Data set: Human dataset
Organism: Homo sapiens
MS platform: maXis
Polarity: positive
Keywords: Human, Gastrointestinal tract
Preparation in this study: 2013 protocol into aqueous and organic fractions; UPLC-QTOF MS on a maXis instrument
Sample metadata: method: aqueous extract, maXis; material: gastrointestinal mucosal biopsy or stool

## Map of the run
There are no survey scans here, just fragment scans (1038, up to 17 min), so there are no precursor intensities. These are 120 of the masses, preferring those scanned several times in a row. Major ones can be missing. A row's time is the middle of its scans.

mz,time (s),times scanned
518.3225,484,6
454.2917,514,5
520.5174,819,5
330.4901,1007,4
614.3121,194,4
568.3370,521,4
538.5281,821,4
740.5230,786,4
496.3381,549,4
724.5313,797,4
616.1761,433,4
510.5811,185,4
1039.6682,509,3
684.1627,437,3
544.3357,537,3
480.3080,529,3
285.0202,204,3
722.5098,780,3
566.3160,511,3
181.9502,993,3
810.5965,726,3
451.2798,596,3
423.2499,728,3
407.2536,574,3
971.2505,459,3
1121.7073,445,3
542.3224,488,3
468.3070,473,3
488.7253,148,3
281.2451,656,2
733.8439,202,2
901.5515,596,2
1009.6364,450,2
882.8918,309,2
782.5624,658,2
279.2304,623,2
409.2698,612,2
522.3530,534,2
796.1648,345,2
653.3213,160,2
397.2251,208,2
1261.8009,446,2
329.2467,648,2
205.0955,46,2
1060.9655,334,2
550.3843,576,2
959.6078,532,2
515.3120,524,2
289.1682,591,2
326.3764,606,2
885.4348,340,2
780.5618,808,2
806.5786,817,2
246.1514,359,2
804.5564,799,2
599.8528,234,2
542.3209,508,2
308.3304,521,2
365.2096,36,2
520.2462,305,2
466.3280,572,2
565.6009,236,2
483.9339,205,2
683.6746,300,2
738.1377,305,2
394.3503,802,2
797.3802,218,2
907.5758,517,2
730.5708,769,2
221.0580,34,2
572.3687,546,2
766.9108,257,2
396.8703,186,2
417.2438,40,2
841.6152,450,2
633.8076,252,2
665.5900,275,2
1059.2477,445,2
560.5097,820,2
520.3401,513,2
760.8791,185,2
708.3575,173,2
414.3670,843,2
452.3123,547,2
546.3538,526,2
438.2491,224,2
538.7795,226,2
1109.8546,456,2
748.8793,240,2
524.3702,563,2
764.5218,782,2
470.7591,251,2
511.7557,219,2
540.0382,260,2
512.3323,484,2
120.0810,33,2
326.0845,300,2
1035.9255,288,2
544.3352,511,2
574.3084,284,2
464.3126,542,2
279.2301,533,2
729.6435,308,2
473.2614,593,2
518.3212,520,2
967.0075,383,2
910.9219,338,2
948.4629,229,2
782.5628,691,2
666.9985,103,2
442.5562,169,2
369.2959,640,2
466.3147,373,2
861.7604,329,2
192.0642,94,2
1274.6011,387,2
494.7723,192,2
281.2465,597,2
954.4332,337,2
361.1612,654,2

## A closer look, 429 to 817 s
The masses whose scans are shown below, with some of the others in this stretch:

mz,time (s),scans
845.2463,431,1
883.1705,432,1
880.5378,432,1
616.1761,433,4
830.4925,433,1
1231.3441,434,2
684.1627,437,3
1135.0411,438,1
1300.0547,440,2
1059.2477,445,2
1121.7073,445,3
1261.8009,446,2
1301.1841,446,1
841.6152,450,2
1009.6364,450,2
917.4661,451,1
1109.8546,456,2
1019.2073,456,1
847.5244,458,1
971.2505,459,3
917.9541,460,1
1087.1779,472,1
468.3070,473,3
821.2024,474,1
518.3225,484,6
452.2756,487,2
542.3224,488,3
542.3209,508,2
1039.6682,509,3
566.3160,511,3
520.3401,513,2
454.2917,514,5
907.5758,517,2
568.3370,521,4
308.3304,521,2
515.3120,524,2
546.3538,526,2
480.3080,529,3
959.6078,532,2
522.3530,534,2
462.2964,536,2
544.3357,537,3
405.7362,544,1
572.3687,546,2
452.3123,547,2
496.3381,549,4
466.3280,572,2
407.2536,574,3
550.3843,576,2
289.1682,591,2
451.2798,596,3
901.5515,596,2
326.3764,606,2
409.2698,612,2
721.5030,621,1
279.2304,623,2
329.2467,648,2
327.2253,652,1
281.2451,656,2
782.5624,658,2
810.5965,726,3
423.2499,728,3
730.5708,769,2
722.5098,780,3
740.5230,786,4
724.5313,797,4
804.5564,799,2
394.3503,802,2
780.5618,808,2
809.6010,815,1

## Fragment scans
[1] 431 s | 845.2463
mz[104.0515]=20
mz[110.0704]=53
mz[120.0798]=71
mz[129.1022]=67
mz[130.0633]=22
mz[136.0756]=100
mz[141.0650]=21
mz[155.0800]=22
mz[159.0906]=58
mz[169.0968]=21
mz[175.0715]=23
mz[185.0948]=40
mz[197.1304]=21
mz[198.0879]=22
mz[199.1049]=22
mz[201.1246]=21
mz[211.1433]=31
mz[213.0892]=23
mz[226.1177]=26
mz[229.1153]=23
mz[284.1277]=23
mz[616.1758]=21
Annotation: Low-mass fragments fit 159.0906 C10H11N2+, 141.0650 C6H9N2O2+, 136.0756 C8H10NO+, 110.0704 C5H8N3+. Commonly read as 159.0906 (tryptophan immonium), 136.0756 (tyrosine immonium), 110.0704 (histidine immonium), though other structures fit.

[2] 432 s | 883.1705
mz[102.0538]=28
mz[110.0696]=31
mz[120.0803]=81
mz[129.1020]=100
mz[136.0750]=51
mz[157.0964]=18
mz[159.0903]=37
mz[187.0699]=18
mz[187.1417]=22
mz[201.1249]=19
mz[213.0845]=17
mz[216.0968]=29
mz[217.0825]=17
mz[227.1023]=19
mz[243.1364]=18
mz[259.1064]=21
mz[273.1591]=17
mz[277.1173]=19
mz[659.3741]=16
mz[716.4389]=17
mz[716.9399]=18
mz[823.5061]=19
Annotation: Low-mass fragments fit 159.0903 C10H11N2+, 102.0538 C4H8NO2+. Commonly read as 159.0903 (tryptophan immonium), though other structures fit.

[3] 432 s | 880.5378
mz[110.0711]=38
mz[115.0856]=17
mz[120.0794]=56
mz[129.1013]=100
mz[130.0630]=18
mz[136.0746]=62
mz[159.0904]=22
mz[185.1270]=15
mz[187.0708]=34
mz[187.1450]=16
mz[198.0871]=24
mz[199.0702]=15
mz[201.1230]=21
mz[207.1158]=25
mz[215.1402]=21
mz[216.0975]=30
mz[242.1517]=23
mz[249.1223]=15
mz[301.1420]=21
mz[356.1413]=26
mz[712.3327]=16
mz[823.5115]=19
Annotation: Low-mass fragments fit 159.0904 C10H11N2+, 115.0856 C5H11N2O+. Commonly read as 159.0904 (tryptophan immonium), though other structures fit.

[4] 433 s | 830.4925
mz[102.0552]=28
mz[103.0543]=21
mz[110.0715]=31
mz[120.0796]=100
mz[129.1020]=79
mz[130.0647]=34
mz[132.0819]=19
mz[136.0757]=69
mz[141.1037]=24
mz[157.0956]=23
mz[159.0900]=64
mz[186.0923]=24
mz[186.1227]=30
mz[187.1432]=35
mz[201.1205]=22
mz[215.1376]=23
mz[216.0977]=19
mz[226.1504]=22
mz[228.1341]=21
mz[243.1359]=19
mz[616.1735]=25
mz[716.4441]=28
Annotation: Low-mass fragments fit 136.0757 C8H10NO+, 130.0647 C9H8N+, 103.0543 C8H7+, 102.0552 C4H8NO2+. Commonly read as 136.0757 (tyrosine immonium), 130.0647 (indole methylene), though other structures fit.

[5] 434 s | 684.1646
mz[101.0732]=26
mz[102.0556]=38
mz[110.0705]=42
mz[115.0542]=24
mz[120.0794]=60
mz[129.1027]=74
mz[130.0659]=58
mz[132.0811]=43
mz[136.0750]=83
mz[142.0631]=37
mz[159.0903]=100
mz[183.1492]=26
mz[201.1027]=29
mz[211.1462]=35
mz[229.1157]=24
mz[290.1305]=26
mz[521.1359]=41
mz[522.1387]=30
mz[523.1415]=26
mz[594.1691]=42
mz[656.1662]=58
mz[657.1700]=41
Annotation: Precursor loses CO to 656.1662. Low-mass fragments fit 159.0903 C10H11N2+, 132.0811 C9H10N+, 115.0542 C9H7+, 110.0705 C5H8N3+. Commonly read as 159.0903 (tryptophan immonium), 110.0705 (histidine immonium), though other structures fit.

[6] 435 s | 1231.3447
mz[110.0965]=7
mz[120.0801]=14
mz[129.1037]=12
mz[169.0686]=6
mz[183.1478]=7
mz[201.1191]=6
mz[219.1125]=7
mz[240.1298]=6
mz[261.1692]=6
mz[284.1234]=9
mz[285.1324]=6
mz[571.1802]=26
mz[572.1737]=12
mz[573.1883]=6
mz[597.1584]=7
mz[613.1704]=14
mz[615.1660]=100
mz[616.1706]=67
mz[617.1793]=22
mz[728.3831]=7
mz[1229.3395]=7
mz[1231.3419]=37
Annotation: Low-mass fragments fit 110.0965 C7H12N+.

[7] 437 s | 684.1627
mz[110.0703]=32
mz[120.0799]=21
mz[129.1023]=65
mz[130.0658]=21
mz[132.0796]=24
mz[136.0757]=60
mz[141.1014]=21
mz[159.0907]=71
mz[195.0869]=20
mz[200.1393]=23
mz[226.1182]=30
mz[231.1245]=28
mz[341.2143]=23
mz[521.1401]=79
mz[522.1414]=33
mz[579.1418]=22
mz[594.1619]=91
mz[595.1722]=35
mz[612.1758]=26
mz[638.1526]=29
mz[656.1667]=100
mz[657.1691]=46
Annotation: Precursor loses CO to 656.1667. Low-mass fragments fit 159.0907 C10H11N2+, 136.0757 C8H10NO+, 132.0796 C9H10N+, 110.0703 C5H8N3+. Commonly read as 159.0907 (tryptophan immonium), 136.0757 (tyrosine immonium), 110.0703 (histidine immonium), though other structures fit.

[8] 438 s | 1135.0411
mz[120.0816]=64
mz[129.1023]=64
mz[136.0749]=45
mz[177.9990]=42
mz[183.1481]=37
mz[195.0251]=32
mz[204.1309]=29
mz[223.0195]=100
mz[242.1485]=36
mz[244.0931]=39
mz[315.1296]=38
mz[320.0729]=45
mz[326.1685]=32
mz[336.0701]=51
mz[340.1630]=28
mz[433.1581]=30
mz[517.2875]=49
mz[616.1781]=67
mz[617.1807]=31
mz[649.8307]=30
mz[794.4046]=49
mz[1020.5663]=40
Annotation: No annotation.

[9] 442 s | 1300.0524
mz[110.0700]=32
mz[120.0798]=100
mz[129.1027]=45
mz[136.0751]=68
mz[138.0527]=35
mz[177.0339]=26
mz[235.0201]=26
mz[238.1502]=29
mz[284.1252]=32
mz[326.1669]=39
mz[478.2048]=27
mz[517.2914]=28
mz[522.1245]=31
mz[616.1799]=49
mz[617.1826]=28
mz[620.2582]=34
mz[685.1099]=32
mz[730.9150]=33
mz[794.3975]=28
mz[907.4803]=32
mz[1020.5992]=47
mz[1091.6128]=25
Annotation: Low-mass fragments fit 110.0700 C5H8N3+. Commonly read as 110.0700 (histidine immonium), though other structures fit.

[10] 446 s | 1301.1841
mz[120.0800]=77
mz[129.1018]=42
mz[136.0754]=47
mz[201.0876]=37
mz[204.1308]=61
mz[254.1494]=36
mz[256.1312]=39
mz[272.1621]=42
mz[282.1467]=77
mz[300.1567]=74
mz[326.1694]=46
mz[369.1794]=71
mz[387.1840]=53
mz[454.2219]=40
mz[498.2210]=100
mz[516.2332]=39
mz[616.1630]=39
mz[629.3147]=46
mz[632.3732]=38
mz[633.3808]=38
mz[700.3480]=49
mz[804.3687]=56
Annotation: Low-mass fragments fit 136.0754 C8H10NO+. Commonly read as 136.0754 (tyrosine immonium), though other structures fit.

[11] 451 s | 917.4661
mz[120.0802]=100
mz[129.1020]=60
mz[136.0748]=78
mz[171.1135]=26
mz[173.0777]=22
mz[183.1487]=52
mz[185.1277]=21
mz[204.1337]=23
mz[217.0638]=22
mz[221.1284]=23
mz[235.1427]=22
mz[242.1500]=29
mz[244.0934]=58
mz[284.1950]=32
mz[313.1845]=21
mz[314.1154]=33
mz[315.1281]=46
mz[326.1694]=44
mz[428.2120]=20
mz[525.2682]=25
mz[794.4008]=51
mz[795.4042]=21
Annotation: No confident match or formula.

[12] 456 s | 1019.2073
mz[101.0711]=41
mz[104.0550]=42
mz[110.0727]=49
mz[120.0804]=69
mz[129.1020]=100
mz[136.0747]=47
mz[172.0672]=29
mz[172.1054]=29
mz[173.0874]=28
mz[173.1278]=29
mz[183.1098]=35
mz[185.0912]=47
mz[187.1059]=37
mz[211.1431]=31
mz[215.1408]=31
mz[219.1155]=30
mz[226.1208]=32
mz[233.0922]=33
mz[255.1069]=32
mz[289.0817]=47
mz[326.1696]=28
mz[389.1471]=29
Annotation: Low-mass fragments fit 101.0711 C4H9N2O+.

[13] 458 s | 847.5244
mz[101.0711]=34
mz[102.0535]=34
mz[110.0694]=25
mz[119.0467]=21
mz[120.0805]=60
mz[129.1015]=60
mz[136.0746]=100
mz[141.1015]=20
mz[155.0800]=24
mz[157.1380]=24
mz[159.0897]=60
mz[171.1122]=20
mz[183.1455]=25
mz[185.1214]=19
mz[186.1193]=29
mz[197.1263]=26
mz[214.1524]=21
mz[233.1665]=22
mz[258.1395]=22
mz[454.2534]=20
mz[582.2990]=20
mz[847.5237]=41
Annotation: Low-mass fragments fit 102.0535 C4H8NO2+, 101.0711 C4H9N2O+.

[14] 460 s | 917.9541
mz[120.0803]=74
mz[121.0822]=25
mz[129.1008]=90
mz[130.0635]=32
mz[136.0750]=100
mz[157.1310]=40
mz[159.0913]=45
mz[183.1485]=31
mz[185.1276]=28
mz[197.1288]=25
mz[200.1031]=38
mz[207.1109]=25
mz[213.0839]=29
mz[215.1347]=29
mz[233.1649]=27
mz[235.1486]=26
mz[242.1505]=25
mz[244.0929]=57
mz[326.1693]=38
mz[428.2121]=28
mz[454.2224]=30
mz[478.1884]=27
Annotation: No annotation.

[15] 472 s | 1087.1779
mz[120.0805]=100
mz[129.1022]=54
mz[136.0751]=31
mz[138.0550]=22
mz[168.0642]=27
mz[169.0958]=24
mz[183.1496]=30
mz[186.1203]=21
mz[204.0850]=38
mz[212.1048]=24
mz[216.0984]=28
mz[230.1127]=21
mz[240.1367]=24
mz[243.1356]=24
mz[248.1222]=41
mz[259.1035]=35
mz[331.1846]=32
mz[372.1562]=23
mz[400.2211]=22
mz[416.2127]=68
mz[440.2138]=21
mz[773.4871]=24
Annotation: Low-mass fragments fit 138.0550 C7H8NO2+.

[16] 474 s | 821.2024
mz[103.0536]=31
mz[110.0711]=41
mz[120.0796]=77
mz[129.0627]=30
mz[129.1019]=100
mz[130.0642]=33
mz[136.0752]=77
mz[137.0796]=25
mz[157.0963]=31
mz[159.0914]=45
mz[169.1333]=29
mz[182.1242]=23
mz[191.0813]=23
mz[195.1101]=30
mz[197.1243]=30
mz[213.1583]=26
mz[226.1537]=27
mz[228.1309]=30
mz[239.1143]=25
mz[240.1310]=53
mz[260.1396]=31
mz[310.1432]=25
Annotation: Low-mass fragments fit 169.1333 C9H17N2O+, 130.0642 C9H8N+, 103.0536 C8H7+. Commonly read as 130.0642 (indole methylene), though other structures fit.

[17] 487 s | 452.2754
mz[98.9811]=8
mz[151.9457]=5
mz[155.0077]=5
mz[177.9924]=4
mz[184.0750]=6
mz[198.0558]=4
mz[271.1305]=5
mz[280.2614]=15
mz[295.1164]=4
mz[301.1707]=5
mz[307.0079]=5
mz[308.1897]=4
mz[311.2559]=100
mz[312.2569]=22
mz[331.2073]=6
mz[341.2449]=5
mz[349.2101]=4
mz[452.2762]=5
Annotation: Ion formula C21H43NO7P+; adduct and structure open.
Assigned peaks:
  452.2762 C21H43NO7P+ (precursor)
  349.2101 C17H34O5P+ (loss of C4H9NO2)
  341.2449 C16H38O5P+ (loss of C5H5NO2)
  311.2559 C19H35O3+ (loss of C2H8NO4P)
  280.2614 C18H34NO+ (loss of C3H9O6P)
  271.1305 C10H24O6P+ (loss of C11H19NO)
  184.0750 C12H10NO+

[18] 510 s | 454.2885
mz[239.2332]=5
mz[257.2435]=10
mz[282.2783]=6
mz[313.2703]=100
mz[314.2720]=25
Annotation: Ion formula C21H45NO7P+; adduct and structure open.
Assigned peaks:
  313.2703 C19H37O3+ (loss of C2H8NO4P)
  282.2783 C18H36NO+ (loss of C3H9O6P)

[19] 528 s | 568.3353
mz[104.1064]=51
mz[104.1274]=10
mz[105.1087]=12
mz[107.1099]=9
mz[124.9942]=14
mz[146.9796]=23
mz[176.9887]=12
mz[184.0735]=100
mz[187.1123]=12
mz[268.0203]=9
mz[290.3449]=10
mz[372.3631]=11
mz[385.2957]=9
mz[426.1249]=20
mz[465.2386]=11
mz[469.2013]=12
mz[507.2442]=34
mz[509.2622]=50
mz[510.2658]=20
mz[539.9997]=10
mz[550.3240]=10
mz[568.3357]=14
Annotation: Ion formula C28H52NNaO7P+; adduct and structure open. Likely class: Glycerophospholipids. Another ion of the same compound would help confirm this.
Assigned peaks:
  568.3357 C28H52NNaO7P+ (precursor)
  550.3240 C28H50NNaO6P+ (loss of H2O)
  509.2622 C25H43NaO7P+ (loss of C3H9N)
  372.3631 C26H46N+ (loss of C2H6NaO7P)
  104.1064 C5H14NO+

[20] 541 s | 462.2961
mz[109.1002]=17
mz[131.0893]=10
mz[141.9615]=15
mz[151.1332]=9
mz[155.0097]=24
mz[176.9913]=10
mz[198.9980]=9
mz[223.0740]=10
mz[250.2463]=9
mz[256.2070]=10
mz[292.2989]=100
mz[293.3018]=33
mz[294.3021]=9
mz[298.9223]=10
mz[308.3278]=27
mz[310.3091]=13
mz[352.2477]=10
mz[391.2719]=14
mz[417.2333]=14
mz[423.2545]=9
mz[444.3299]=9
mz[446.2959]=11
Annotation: Tentative composition C23H45NO6P+. Another ion of the same compound would help confirm this.
Assigned peaks:
  310.3091 C20H40NO+ (loss of C3H5O5P)
  308.3278 C21H42N+ (loss of C2H3O6P)
  292.2989 C20H38N+ (loss of C3H7O6P)
  155.0097 C3H8O5P+
  109.1002 C8H13+

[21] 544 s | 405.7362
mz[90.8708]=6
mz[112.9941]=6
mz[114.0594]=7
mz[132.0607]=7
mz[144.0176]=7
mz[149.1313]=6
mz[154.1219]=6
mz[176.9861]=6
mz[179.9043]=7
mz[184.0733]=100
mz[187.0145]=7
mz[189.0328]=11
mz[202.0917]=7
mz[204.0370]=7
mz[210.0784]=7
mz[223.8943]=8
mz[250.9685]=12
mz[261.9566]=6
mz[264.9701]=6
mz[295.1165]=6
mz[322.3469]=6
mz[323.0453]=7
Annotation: Low-mass fragments fit 149.1313 C11H17+.

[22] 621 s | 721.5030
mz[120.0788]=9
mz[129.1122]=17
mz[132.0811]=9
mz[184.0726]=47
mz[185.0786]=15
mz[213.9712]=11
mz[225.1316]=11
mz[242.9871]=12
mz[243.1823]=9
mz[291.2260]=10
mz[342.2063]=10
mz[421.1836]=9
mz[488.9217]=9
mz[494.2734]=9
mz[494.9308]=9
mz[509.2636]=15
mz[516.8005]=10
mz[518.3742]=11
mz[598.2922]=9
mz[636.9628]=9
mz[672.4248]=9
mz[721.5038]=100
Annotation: Low-mass fragments fit 132.0811 C9H10N+.

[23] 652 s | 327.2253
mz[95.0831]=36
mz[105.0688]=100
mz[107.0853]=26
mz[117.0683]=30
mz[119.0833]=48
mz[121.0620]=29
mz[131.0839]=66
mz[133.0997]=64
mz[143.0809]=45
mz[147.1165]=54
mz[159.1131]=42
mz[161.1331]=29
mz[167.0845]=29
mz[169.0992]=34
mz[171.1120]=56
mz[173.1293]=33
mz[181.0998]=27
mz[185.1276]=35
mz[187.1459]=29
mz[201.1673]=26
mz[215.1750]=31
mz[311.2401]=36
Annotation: Low-mass fragments fit 147.1165 C11H15+, 107.0853 C8H11+, 105.0688 C8H9+. Ranked ion formulas (unconfirmed): C17H31N2O4+ 0.12.

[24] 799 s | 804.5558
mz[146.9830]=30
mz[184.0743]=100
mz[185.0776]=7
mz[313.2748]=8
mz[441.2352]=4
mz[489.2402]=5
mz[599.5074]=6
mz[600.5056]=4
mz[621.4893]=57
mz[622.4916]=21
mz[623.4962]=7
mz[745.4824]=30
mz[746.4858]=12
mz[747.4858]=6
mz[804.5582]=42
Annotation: Ion formula C44H80NNaO8P+; adduct and structure open.
Assigned peaks:
  747.4858 C41H73NaO8P+ (loss of C3H7N)
  599.5074 C34H73NaO4P+
  146.9830 C4H4O4P+

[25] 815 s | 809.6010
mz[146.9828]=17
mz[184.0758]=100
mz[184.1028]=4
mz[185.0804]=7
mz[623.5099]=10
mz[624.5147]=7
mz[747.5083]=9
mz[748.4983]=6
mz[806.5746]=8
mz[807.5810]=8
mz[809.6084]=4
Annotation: Likely the lipid PC 34:1;O2 (C42H82NO10P, [M+NH4]+).
Assigned peaks:
  624.5147 C37H70NO6+
  184.0758 C12H10NO+
  146.9828 C4H4O4P+

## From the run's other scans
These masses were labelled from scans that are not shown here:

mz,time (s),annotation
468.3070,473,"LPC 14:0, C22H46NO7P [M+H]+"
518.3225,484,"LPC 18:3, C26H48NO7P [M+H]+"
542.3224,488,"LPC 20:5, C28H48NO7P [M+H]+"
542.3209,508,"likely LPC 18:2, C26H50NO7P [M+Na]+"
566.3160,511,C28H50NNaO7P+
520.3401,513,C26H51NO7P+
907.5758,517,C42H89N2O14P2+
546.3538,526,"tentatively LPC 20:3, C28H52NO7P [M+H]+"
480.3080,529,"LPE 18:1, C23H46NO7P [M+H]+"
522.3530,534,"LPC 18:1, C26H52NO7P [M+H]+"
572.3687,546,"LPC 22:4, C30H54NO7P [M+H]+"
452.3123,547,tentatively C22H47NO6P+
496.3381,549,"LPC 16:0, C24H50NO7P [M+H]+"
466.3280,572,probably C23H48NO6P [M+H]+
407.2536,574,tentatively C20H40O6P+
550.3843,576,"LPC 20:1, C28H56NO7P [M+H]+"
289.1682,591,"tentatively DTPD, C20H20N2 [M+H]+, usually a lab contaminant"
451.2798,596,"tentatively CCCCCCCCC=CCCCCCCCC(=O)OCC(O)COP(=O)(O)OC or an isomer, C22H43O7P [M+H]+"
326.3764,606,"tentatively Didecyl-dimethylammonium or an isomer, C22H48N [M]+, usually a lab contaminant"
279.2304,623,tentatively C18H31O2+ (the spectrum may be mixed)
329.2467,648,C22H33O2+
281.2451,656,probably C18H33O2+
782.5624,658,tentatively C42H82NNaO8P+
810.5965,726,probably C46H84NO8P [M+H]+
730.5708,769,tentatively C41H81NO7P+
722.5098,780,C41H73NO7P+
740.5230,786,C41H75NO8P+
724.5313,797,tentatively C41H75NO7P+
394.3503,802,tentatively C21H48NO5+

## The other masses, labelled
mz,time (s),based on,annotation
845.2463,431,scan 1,unlabelled
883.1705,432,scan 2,unlabelled
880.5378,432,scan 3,unlabelled
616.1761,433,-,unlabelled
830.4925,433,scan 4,unlabelled
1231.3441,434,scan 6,unlabelled
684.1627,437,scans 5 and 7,unlabelled
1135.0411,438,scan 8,unlabelled
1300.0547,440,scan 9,unlabelled
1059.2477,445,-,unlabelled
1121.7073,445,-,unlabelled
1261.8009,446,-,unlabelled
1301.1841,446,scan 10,unlabelled
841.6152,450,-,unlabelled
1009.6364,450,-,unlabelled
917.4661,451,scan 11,unlabelled
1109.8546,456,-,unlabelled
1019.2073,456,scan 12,unlabelled
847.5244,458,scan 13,unlabelled
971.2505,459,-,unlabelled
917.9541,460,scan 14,unlabelled
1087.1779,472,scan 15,unlabelled
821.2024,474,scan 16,unlabelled
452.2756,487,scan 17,C21H43NO7P+
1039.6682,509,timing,probably [2M+H]+ of the molecule that gives 542.3209 (likely LPC 18:2)
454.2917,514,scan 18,C21H45NO7P+
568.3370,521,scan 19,probably C28H52NNaO7P+
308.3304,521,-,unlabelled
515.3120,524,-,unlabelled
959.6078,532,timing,probably [2M+H]+ of the molecule that gives 480.3080 (LPE 18:1)
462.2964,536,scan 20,tentatively C23H45NO6P+
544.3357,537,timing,probably [M+Na]+ of the molecule that gives 522.3530 (LPC 18:1)
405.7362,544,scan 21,unlabelled
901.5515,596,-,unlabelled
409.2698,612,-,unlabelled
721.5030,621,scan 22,unlabelled
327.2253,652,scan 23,unlabelled
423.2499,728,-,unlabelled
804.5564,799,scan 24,C44H80NNaO8P+
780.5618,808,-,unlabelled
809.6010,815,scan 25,"likely PC 34:1;O2, C42H82NO10P [M+NH4]+"

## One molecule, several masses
- At 508 s, 2 masses probably come from one molecule, likely LPC 18:2 (C26H50NO7P): 542.3209 [M+Na]+ and 1039.6682 [2M+H]+.
- At 529 s, 2 masses probably come from one molecule, LPE 18:1 (C23H46NO7P): 480.3080 [M+H]+ and 959.6078 [2M+H]+.
- At 534 s, 2 masses probably come from one molecule, LPC 18:1 (C26H52NO7P): 522.3530 [M+H]+ and 544.3357 [M+Na]+.